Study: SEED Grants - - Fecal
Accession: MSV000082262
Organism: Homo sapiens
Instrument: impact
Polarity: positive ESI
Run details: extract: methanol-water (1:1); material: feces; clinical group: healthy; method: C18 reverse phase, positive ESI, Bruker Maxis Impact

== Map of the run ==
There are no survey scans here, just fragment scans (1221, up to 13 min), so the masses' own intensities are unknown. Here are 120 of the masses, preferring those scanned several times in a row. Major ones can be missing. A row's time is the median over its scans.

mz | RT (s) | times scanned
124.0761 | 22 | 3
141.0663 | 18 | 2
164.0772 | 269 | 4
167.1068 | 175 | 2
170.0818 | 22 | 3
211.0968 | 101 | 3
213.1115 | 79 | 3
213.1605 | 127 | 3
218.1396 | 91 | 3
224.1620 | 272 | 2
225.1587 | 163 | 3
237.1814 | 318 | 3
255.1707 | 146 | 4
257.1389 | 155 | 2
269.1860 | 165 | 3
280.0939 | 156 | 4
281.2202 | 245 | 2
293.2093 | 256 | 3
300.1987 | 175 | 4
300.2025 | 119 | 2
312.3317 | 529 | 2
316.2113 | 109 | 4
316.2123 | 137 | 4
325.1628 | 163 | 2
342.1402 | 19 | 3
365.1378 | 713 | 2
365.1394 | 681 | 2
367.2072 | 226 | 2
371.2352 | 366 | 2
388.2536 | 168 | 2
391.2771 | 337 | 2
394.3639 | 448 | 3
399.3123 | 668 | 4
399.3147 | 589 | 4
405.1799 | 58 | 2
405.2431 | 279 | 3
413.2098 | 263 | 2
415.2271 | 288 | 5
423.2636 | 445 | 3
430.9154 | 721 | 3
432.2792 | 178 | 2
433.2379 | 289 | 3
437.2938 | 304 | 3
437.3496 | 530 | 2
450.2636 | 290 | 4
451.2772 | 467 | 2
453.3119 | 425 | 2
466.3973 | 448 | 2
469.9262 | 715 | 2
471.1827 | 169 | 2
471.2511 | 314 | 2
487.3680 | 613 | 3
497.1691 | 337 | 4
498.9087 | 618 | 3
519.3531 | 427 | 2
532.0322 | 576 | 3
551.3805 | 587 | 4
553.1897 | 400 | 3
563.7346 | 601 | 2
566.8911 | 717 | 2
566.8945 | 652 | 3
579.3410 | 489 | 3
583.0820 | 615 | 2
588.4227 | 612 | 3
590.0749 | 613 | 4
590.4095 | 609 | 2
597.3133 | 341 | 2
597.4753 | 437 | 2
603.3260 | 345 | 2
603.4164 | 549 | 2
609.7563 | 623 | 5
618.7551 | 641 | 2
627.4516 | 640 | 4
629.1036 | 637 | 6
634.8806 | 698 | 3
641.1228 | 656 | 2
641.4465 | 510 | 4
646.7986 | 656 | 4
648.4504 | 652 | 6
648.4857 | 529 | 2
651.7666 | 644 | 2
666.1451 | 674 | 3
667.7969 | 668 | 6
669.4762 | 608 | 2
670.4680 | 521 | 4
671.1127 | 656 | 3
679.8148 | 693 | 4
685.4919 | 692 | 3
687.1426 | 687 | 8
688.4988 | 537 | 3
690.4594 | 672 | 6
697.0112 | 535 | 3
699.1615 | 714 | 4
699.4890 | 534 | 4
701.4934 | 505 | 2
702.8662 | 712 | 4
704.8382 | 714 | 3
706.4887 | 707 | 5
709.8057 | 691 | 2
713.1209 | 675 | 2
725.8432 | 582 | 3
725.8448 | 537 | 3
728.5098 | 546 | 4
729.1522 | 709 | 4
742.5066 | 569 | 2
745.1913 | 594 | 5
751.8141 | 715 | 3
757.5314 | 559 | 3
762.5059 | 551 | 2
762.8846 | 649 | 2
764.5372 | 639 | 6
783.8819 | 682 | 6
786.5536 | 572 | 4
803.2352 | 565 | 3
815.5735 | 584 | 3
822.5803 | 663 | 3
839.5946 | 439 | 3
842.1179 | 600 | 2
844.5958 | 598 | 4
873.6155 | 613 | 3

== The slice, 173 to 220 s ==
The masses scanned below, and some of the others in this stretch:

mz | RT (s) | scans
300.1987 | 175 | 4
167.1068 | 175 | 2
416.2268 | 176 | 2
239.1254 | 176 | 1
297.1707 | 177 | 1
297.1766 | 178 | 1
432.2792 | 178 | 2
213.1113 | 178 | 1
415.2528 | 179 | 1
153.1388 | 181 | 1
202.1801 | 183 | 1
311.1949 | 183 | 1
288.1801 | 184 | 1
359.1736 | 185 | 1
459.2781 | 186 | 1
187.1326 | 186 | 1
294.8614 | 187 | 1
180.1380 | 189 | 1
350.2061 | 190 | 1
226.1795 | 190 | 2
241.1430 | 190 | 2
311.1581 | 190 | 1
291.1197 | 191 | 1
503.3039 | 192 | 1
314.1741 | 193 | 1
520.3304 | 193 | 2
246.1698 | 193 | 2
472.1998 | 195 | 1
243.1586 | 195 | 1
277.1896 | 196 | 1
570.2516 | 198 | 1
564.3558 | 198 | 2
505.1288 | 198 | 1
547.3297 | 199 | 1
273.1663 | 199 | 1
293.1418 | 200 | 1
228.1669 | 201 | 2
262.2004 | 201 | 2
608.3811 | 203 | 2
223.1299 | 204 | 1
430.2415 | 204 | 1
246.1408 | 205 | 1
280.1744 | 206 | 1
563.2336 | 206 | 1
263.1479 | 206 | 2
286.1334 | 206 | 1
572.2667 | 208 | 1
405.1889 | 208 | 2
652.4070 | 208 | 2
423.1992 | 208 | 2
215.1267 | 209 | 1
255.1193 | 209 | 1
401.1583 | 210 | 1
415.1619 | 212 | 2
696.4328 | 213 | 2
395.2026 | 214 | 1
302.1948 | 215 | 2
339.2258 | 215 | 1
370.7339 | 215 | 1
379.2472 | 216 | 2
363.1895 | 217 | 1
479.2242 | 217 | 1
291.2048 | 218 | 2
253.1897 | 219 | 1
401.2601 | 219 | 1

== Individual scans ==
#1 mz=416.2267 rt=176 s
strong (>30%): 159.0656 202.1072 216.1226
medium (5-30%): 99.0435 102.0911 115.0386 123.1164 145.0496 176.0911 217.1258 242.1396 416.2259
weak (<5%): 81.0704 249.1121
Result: C20H34NO8+; most likely C20H33NO8 as [M+H]+. No structure assigned. Estimated probability 0.97.
Peaks:
  416.2259 C20H34NO8+ (precursor)
  242.1396 C12H20NO4+ (loss of C8H14O4)
  216.1226 C10H18NO4+
  202.1072 C9H16NO4+
  176.0911 C7H14NO4+
  159.0656 C7H11O4+
  145.0496 C6H9O4+
  123.1164 C9H15+
  115.0386 C5H7O3+
  102.0911 C5H12NO+
  99.0435 C5H7O2+
  81.0704 C6H9+
Possible structures for C20H33NO8 [M+H]+ (probability):
  0.17 COC(=O)CCC(=O)OCCN1C(C)(C)CC(OC(=O)CCC(=O)O)CC1(C)C (in silico)
  0.83 not listed

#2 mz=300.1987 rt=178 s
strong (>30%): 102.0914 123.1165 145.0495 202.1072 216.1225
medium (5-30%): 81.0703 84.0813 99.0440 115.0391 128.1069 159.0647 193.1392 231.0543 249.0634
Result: Probably not a sample metabolite as such: magnesium adduct ion, MgC12H31NO4Na+. Estimated probability 0.56.

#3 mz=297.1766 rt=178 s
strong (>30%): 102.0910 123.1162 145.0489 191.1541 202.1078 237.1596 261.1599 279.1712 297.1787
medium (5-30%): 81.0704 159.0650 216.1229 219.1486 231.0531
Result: No annotation.

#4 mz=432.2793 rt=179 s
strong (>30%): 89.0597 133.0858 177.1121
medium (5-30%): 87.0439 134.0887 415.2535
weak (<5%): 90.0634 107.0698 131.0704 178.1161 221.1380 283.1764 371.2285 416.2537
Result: [M+NH4]+ of C18H38O10, probably Nonaethylene glycol, OCCOCCOCCOCCOCCOCCOCCOCCOCCO. Estimated probability 0.88. Likely class: Organooxygen compounds.
Peaks:
  415.2535 C18H39O10+ (loss of NH3)
  221.1380 C10H21O5+ from *CCOCCOCCOCCOCCO
  177.1121 C8H17O4+ from *CCOCCOCCOCCO
  133.0858 C6H13O3+ from *CCOCCOCCO
  89.0597 C4H9O2+ from *CCOCCO
  87.0439 C4H7O2+
Possible structures for C18H38O10 [M+NH4]+ (probability):
  0.88 Nonaethylene glycol, OCCOCCOCCOCCOCCOCCOCCOCCOCCO
  0.12 not listed

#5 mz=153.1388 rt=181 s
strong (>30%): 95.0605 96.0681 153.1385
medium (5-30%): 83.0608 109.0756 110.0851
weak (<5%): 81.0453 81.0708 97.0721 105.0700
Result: Ion formula C9H17N2+; adduct and structure open. Estimated probability 1.00.
Peaks:
  153.1385 C9H17N2+ (precursor)
  109.0756 C6H9N2+ (loss of C3H8)
  95.0605 C5H7N2+ (loss of C4H10)
  83.0608 C4H7N2+ (loss of C5H10)
  81.0453 C4H5N2+ (loss of C5H12)

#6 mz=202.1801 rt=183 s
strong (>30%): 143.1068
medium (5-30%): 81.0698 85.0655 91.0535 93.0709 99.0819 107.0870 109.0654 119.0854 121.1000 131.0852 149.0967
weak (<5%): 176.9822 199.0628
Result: Tentatively Hexanoylcholine, CCCCCC(=O)OCC[N+](C)(C)C (C11H24NO2, [M]+). Estimated probability 0.69.
Peaks:
  143.1068 C8H15O2+ (loss of C3H9N)
  121.1000 C9H13+
  109.0654 C7H9O+
  107.0870 C8H11+
  99.0819 C6H11O+ (loss of C5H13NO)
  93.0709 C7H9+
  91.0535 C7H7+
  85.0655 C5H9O+ (loss of C6H15NO)
  81.0698 C6H9+
Possible structures for C11H24NO2 [M]+ (probability):
  0.69 Hexanoylcholine, CCCCCC(=O)OCC[N+](C)(C)C
  0.31 not listed

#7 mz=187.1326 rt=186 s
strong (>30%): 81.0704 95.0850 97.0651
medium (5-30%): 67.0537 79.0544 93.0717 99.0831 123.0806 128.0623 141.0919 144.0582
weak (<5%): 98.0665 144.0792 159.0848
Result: C10H19O3+; most likely C10H18O3 as [M+H]+. No structure assigned. Estimated probability 0.97.
Peaks:
  141.0919 C8H13O2+ (loss of C2H6O)
  123.0806 C8H11O+
  97.0651 C6H9O+ (loss of C4H10O2)
  95.0850 C7H11+ (loss of C3H8O3)
  93.0717 C7H9+
  81.0704 C6H9+ (loss of C4H10O3)
  79.0544 C6H7+
  67.0537 C5H7+ (loss of C5H12O3)
Possible structures for C10H18O3 [M+H]+ (probability):
  0.18 ethyl 3-(oxan-3-yl)propanoate, CCOC(=O)CCC1CCCOC1
  0.82 not listed

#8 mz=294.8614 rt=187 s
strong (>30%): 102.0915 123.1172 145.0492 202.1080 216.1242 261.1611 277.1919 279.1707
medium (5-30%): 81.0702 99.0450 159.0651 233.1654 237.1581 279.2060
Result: Unassigned.

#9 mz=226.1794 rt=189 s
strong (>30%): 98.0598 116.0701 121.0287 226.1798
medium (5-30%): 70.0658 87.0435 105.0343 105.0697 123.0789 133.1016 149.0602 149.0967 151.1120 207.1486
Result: C13H24NO2+; most likely C13H23NO2 as [M+H]+. No structure assigned. Estimated probability 0.75.
Peaks:
  226.1798 C13H24NO2+ (precursor)
  151.1120 C10H15O+ (loss of C3H9NO)
  149.0967 C10H13O+
  133.1016 C10H13+
  123.0789 C8H11O+ (loss of C5H13NO)
  116.0701 C5H10NO2+ (loss of C8H14)
  105.0697 C8H9+
  105.0343 C7H5O+
  98.0598 C5H8NO+ (loss of C8H16O)
  87.0435 C4H7O2+ (loss of C9H17N)
  70.0658 C4H8N+ (loss of C9H16O2)
Possible structures for C13H23NO2 [M+H]+ (probability):
  0.11 CC(C)(C)C1=CCN(CCCC(=O)O)CC1 (in silico)
  0.89 not listed

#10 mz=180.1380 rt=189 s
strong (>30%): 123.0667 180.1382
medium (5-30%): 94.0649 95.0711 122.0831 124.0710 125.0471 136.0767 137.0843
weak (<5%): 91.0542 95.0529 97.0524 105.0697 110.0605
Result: Ion formula C11H18NO+; adduct and structure open. Estimated probability 0.99.
Peaks:
  180.1382 C11H18NO+ (precursor)
  136.0767 C8H10NO+ (loss of C3H8)
  110.0605 C6H8NO+ (loss of C5H10)
  105.0697 C8H9+ (loss of C3H9NO)
  94.0649 C6H8N+ (loss of C5H10O)

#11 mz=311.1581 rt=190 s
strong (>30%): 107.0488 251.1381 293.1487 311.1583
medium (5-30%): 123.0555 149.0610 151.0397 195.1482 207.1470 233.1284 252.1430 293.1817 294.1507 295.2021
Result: Ion formula C15H23N2O5+; adduct and structure open. Estimated probability 0.99.
Peaks:
  311.1583 C15H23N2O5+ (precursor)
  293.1487 C15H21N2O4+ (loss of H2O)
  251.1381 C13H19N2O3+ (loss of C2H4O2)
  233.1284 C13H17N2O2+ (loss of C2H6O3)
  195.1482 C11H19N2O+ (loss of C4H4O4)
  151.0397 C8H7O3+ (loss of C7H16N2O2)
  149.0610 C9H9O2+ (loss of C6H14N2O3)
  123.0555 C6H7N2O+ (loss of C9H16O4)
  107.0488 C7H7O+

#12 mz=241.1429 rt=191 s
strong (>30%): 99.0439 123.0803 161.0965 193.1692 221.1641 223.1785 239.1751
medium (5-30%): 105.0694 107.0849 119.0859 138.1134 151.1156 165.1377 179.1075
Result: No annotation.

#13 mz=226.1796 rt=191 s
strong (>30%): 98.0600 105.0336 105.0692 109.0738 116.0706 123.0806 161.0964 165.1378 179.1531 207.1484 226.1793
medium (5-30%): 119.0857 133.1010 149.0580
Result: C13H24NO2+; most likely C13H23NO2 as [M+H]+. No structure assigned. This scan alone may not settle the call. Estimated probability 0.72.
Peaks:
  226.1793 C13H24NO2+ (precursor)
  133.1010 C10H13+
  123.0806 C8H11O+ (loss of C5H13NO)
  119.0857 C9H11+
  116.0706 C5H10NO2+ (loss of C8H14)
  105.0692 C8H9+
  105.0336 C7H5O+
  98.0600 C5H8NO+ (loss of C8H16O)
Possible structures for C13H23NO2 [M+H]+ (probability):
  0.10 CC(C)(C)C1=CCN(CCCC(=O)O)CC1 (in silico)
  0.90 not listed

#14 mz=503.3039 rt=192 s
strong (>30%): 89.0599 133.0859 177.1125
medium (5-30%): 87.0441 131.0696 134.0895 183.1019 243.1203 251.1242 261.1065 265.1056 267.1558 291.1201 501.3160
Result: Tentative: undecaethylene glycol (C22H46O12, [M+H]+), C(COCCOCCOCCOCCOCCOCCOCCOCCOCCO)OCCO, or a close isomer. Class: Organic oxygen compounds / Organooxygen compounds.
Peaks:
  177.1125 C8H17O4+
  133.0859 C6H13O3+
  131.0696 C6H11O3+
  89.0599 C4H9O2+
  87.0441 C4H7O2+

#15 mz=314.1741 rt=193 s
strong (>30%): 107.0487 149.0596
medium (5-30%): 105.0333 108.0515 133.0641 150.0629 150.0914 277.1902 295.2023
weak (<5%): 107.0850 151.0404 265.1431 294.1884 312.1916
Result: Ion formula C19H24NO3+; adduct and structure open. Estimated probability 0.99.
Peaks:
  150.0914 C9H12NO+ (loss of C10H12O2)
  149.0596 C9H9O2+ (loss of C10H15NO)
  133.0641 C9H9O+ (loss of C10H15NO2)
  107.0487 C7H7O+
  105.0333 C7H5O+

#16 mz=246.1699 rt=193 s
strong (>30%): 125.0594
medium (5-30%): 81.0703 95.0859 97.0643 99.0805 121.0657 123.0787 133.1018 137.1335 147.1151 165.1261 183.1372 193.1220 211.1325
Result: C12H24NO4+; most likely C12H20O4 as [M+NH4]+. No structure assigned. This scan alone may not settle the call. Estimated probability 0.84.
Peaks:
  211.1325 C12H19O3+ (loss of H2O + NH3)
  193.1220 C12H17O2+ (loss of 2 H2O + NH3)
  183.1372 C11H19O2+ (loss of CH5NO2)
  165.1261 C11H17O+
  137.1335 C10H17+ (loss of C2H7NO4)
  133.1018 C10H13+
  125.0594 C7H9O2+
  121.0657 C8H9O+
  99.0805 C6H11O+ (loss of C6H13NO3)
  97.0643 C6H9O+ (loss of C6H15NO3)
  95.0859 C7H11+ (loss of C5H13NO4)
  81.0703 C6H9+ (loss of C6H15NO4)

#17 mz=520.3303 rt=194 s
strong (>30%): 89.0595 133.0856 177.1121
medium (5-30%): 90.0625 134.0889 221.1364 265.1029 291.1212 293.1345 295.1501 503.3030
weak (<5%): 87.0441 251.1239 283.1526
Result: Appears at about the same time as scan 14, and together they fit one molecule, C22H46O12, as [M+H]+ there and [M+NH4]+ here. [M+NH4]+ of C22H46O12. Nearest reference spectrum undecaethylene glycol, OCCOCCOCCOCCOCCOCCOCCOCCOCCOCCOCCO; the fit is partial, so an isomer is as likely. (Organooxygen compounds).
Peaks:
  503.3030 C22H47O12+ (loss of NH3)
  221.1364 C10H21O5+
  177.1121 C8H17O4+
  133.0856 C6H13O3+
  89.0595 C4H9O2+
  87.0441 C4H7O2+

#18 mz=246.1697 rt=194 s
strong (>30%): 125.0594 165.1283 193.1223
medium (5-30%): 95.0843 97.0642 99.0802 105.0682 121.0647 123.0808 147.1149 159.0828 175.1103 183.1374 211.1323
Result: C12H24NO4+; most likely C12H20O4 as [M+NH4]+. No structure assigned. This scan alone may not settle the call. Estimated probability 0.90.
Peaks:
  211.1323 C12H19O3+ (loss of H2O + NH3)
  193.1223 C12H17O2+ (loss of 2 H2O + NH3)
  183.1374 C11H19O2+ (loss of CH5NO2)
  175.1103 C12H15O+
  165.1283 C11H17O+
  125.0594 C7H9O2+
  123.0808 C8H11O+
  121.0647 C8H9O+
  105.0682 C8H9+
  99.0802 C6H11O+ (loss of C6H13NO3)
  97.0642 C6H9O+ (loss of C6H15NO3)
  95.0843 C7H11+ (loss of C5H13NO4)

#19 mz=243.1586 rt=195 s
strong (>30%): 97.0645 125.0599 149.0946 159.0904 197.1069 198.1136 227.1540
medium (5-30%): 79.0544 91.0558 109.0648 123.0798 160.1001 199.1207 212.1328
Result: Best ion formula, uncertain: C13H23O4+. This ion alone may not settle the call. Estimated probability 0.86.
Peaks:
  149.0946 C10H13O+
  125.0599 C7H9O2+ (loss of C6H14O2)
  123.0798 C8H11O+ (loss of C5H12O3)
  109.0648 C7H9O+ (loss of C6H14O3)
  97.0645 C6H9O+ (loss of C7H14O3)
  91.0558 C7H7+
  79.0544 C6H7+ (loss of C7H16O4)

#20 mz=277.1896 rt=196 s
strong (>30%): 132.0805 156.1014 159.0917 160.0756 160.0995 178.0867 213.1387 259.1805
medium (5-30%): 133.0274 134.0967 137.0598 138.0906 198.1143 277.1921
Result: Candidate ion formulas, none certain: C16H25N2O2+, score 0.74. If right, neutral C16H24N2O2, [M+H]+. Under C16H25N2O2+: fragment formulas: 259.1805 C16H23N2O+, 213.1387 C14H17N2+, 178.0867 C10H12NO2+, 160.0756 C10H10NO+, 159.0917 C10H11N2+, 156.1014 C8H14NO2+, 138.0906 C8H12NO+, 137.0598 C8H9O2+, 134.0967 C9H12N+, 133.0274 C8H5O2+, 132.0805 C9H10N+. Neutral losses: H2O to 259.1805.

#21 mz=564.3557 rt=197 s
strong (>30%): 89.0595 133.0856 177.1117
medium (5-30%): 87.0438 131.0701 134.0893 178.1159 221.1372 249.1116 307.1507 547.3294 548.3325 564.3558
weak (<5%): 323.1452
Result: C24H50O13, [M+NH4]+: dodecaethylene glycol or an isomer (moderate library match). OCCOCCOCCOCCOCCOCCOCCOCCOCCOCCOCCOCCO.
Peaks:
  564.3558 C24H54NO13+ (precursor)
  547.3294 C24H51O13+ (loss of NH3)
  221.1372 C10H21O5+
  177.1117 C8H17O4+
  133.0856 C6H13O3+
  131.0701 C6H11O3+
  89.0595 C4H9O2+
  87.0438 C4H7O2+

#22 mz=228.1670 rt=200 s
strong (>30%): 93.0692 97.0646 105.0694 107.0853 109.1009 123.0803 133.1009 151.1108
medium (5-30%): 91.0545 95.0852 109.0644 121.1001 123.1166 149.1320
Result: Not annotated.

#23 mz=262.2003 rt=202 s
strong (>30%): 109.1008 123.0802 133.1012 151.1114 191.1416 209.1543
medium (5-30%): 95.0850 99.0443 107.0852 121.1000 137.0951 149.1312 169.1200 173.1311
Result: C13H28NO4+; most likely C13H24O4 as [M+NH4]+. No structure assigned. Estimated probability 0.85.
Peaks:
  209.1543 C13H21O2+ (loss of 2 H2O + NH3)
  191.1416 C13H19O+
  173.1311 C13H17+
  151.1114 C10H15O+
  149.1312 C11H17+
  137.0951 C9H13O+
  133.1012 C10H13+
  123.0802 C8H11O+
  121.1000 C9H13+
  109.1008 C8H13+
  107.0852 C8H11+
  99.0443 C5H7O2+
  95.0850 C7H11+

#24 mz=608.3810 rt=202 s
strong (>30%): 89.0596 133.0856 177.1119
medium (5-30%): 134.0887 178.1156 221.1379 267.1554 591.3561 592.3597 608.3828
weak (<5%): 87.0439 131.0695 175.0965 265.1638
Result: C26H54O14, [M+NH4]+: HO-PEG13-OH or an isomer (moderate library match). OCCOCCOCCOCCOCCOCCOCCOCCOCCOCCOCCOCCOCCO.
Peaks:
  608.3828 C26H58NO14+ (precursor)
  265.1638 C12H25O6+
  221.1379 C10H21O5+
  177.1119 C8H17O4+
  133.0856 C6H13O3+
  89.0596 C4H9O2+
  87.0439 C4H7O2+

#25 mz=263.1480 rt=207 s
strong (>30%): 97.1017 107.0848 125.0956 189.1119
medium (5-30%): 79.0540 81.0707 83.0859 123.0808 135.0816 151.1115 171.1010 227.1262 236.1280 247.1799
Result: Probably MG 9:1;O2, C12H22O6, as [M+H]+. Estimated probability 0.74.
Peaks:
  227.1262 C12H19O4+ (loss of 2 H2O)
  189.1119 C9H17O4+ (loss of C3H6O2)
  171.1010 C9H15O3+ (loss of C3H8O3)
  151.1115 C10H15O+
  135.0816 C9H11O+
  125.0956 C8H13O+ (loss of C4H10O5)
  123.0808 C8H11O+
  107.0848 C8H11+
  97.1017 C7H13+ (loss of C5H10O6)
  83.0859 C6H11+ (loss of C6H12O6)
  81.0707 C6H9+ (loss of C6H14O6)
  79.0540 C6H7+

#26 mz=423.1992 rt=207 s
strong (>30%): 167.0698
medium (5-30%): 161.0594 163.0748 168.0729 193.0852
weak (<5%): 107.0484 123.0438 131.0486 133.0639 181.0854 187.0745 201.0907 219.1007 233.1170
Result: Tentatively 5,5'-Dimethoxysecoisolariciresinol, COc1cc(CC(CO)C(CO)Cc2cc(OC)c(O)c(OC)c2)cc(OC)c1O (C22H30O8, [M+H]+). Estimated probability 0.55.
Peaks:
  193.0852 C11H13O3+
  167.0698 C9H11O3+
  163.0748 C10H11O2+
  161.0594 C10H9O2+
Possible structures for C22H30O8 [M+H]+ (probability):
  0.55 5,5'-Dimethoxysecoisolariciresinol, COc1cc(CC(CO)C(CO)Cc2cc(OC)c(O)c(OC)c2)cc(OC)c1O
  0.04 COc1cc(CC(O)C(O)CC(O)CCc2cc(OC)c(O)c(OC)c2)ccc1O
  0.41 not listed

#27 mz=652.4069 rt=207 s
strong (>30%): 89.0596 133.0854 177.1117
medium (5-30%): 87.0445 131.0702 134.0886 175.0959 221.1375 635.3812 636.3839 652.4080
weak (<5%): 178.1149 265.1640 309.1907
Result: [M+NH4]+ of C28H58O15. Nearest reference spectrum HO-PEG14-OH, OCCOCCOCCOCCOCCOCCOCCOCCOCCOCCOCCOCCOCCOCCO; the fit is partial, so an isomer is as likely.
Peaks:
  652.4080 C28H62NO15+ (precursor)
  221.1375 C10H21O5+
  177.1117 C8H17O4+
  175.0959 C8H15O4+
  133.0854 C6H13O3+
  131.0702 C6H11O3+
  89.0596 C4H9O2+
  87.0445 C4H7O2+

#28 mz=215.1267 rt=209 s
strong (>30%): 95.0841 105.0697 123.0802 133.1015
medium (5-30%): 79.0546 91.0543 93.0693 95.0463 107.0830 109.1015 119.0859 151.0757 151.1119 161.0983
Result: C11H19O4+; most likely C11H18O4 as [M+H]+. No structure assigned. Estimated probability 0.93.
Peaks:
  161.0983 C11H13O+ (loss of 3 H2O)
  151.1119 C10H15O+ (loss of CH2O2 + H2O)
  151.0757 C9H11O2+
  133.1015 C10H13+
  123.0802 C8H11O+ (loss of C3H8O3)
  119.0859 C9H11+
  109.1015 C8H13+ (loss of C3H6O4)
  105.0697 C8H9+
  95.0841 C7H11+ (loss of C4H8O4)
  93.0693 C7H9+ (loss of C4H10O4)
  91.0543 C7H7+
  79.0546 C6H7+ (loss of C5H12O4)

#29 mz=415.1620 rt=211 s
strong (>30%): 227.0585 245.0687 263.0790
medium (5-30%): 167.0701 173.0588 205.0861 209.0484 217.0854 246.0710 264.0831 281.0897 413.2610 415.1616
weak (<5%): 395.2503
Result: Candidate ion formulas, none certain: C20H23N4O6+, score 0.11.

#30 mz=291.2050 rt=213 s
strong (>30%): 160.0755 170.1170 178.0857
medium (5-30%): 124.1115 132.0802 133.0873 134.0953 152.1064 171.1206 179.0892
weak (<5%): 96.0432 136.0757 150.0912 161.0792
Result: Best ion formula, uncertain: C17H27N2O2+. This scan alone may not settle the call. Estimated probability 0.66.
Peaks:
  178.0857 C10H12NO2+ (loss of C7H15N)
  170.1170 C9H16NO2+ (loss of C8H11N)
  160.0755 C10H10NO+ (loss of C7H17NO)
  152.1064 C9H14NO+ (loss of C8H13NO)
  150.0912 C9H12NO+ (loss of C8H15NO)
  136.0757 C8H10NO+ (loss of C9H17NO)
  134.0953 C9H12N+ (loss of C8H15NO2)
  132.0802 C9H10N+ (loss of C8H17NO2)
  124.1115 C8H14N+ (loss of C9H13NO2)

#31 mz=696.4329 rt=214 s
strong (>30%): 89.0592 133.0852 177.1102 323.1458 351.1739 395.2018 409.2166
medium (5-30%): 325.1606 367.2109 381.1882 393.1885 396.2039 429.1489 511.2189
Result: [M+NH4]+ of C30H62O16; probably HO-PEG15-OH, OCCOCCOCCOCCOCCOCCOCCOCCOCCOCCOCCOCCOCCOCCOCCO or a near isomer. This scan alone may not settle the call. Estimated probability 0.72.
Peaks:
  511.2189 C18H39O16+ (loss of C12H27N)
  367.2109 C20H31O6+
  351.1739 C26H23O+
  325.1606 C24H21O+
  133.0852 C6H13O3+
  89.0592 C4H9O2+
Possible structures for C30H62O16 [M+NH4]+ (probability):
  0.31 HO-PEG15-OH, OCCOCCOCCOCCOCCOCCOCCOCCOCCOCCOCCOCCOCCOCCOCCO
  0.69 not listed

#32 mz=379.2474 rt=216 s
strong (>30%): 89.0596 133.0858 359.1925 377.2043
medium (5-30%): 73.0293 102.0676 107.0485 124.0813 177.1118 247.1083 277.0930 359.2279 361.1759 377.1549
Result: Best ion formula, uncertain: C22H35O5+. Estimated probability 0.55.
Peaks:
  107.0485 C7H7O+
  73.0293 C3H5O2+

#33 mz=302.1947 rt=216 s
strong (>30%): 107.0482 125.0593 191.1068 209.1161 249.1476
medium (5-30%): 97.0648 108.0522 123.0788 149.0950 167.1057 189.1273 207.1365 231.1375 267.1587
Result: C15H28NO5+; most likely C15H24O5 as [M+NH4]+. No structure assigned. Estimated probability 0.97.
Peaks:
  267.1587 C15H23O4+ (loss of H2O + NH3)
  249.1476 C15H21O3+ (loss of 2 H2O + NH3)
  231.1375 C15H19O2+
  209.1161 C12H17O3+
  207.1365 C13H19O2+
  191.1068 C12H15O2+
  189.1273 C13H17O+
  167.1057 C10H15O2+ (loss of C5H13NO3)
  149.0950 C10H13O+
  125.0593 C7H9O2+ (loss of C8H19NO3)
  123.0788 C8H11O+ (loss of C7H17NO4)
  107.0482 C7H7O+
  97.0648 C6H9O+

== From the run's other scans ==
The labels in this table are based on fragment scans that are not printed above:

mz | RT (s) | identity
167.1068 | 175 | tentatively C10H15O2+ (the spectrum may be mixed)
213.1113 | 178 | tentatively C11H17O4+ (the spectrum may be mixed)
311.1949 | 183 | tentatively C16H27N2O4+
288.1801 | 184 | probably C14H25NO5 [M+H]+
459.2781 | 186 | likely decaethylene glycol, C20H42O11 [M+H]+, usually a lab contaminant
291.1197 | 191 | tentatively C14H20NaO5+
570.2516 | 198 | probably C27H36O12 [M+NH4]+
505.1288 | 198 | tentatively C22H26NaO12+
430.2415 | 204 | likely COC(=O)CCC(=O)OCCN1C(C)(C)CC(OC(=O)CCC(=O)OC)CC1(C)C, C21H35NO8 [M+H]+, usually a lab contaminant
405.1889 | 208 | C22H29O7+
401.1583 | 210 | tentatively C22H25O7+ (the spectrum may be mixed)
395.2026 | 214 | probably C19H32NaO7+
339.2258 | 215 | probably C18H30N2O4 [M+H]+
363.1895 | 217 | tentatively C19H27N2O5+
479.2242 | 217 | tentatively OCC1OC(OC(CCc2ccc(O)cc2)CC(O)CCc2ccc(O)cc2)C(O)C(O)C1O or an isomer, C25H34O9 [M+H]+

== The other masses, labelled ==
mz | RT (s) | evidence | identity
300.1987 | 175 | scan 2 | probably a magnesium adduct ion
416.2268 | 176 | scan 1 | probably C20H33NO8 [M+H]+
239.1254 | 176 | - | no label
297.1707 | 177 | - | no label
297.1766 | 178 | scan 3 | no label
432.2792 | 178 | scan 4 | likely Nonaethylene glycol, C18H38O10 [M+NH4]+, usually a lab contaminant
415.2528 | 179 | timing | probably [M+H]+ of the molecule that gives 432.2792 (likely Nonaethylene glycol), usually a lab contaminant
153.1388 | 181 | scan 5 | C9H17N2+
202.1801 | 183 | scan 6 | tentatively Hexanoylcholine, C11H24NO2 [M]+
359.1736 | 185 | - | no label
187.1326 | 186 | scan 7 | probably C10H18O3 [M+H]+
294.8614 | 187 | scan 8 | no label
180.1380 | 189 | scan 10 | C11H18NO+
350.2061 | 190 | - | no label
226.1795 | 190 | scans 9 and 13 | probably C13H23NO2 [M+H]+
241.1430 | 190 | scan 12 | no label
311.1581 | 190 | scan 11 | C15H23N2O5+
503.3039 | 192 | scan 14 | tentatively undecaethylene glycol or an isomer, C22H46O12 [M+H]+, usually a lab contaminant
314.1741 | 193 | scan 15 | C19H24NO3+
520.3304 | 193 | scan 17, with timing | probably [M+NH4]+ of the molecule that gives 503.3039 (tentatively undecaethylene glycol or an isomer), usually a lab contaminant
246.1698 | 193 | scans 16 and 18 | probably C12H20O4 [M+NH4]+
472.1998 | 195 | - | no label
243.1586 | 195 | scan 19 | tentatively C13H23O4+
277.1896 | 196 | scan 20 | no label
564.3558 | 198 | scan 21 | tentatively dodecaethylene glycol or an isomer, C24H50O13 [M+NH4]+, usually a lab contaminant
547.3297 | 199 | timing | probably [M+H]+ of the molecule that gives 564.3558 (tentatively dodecaethylene glycol or an isomer), usually a lab contaminant
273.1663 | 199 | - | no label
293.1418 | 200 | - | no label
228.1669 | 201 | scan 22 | no label
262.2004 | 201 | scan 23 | probably C13H24O4 [M+NH4]+
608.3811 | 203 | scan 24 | tentatively HO-PEG13-OH or an isomer, C26H54O14 [M+NH4]+, usually a lab contaminant
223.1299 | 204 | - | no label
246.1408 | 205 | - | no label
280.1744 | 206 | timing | probably [M+NH4]+ of the molecule that gives 263.1479 (likely MG 9:1;O2)
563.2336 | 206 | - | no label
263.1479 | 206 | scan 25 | likely MG 9:1;O2, C12H22O6 [M+H]+
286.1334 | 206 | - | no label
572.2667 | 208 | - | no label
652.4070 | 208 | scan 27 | tentatively HO-PEG14-OH or an isomer, C28H58O15 [M+NH4]+, usually a lab contaminant
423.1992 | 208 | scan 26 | tentatively 5,5'-Dimethoxysecoisolariciresinol, C22H30O8 [M+H]+
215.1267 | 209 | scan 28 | probably C11H18O4 [M+H]+
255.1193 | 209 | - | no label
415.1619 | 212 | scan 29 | no label
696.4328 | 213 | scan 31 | likely HO-PEG15-OH or an isomer, C30H62O16 [M+NH4]+, usually a lab contaminant
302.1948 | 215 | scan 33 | probably C15H24O5 [M+NH4]+
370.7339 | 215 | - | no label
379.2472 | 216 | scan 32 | tentatively C22H35O5+
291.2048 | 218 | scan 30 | tentatively C17H27N2O2+
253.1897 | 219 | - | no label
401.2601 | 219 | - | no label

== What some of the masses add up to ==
- At 178 s, 2 masses probably come from one molecule, likely Nonaethylene glycol (C18H38O10), usually a lab contaminant: 432.2792 [M+NH4]+ and 415.2528 [M+H]+.
- At 192 s, 2 masses probably come from one molecule, tentatively undecaethylene glycol or an isomer (C22H46O12), usually a lab contaminant: 503.3039 [M+H]+ and 520.3304 [M+NH4]+.
- At 198 s, 2 masses probably come from one molecule, tentatively dodecaethylene glycol or an isomer (C24H50O13), usually a lab contaminant: 564.3558 [M+NH4]+ and 547.3297 [M+H]+.
- At 206 s, 2 masses probably come from one molecule, likely MG 9:1;O2 (C12H22O6): 263.1479 [M+H]+ and 280.1744 [M+NH4]+.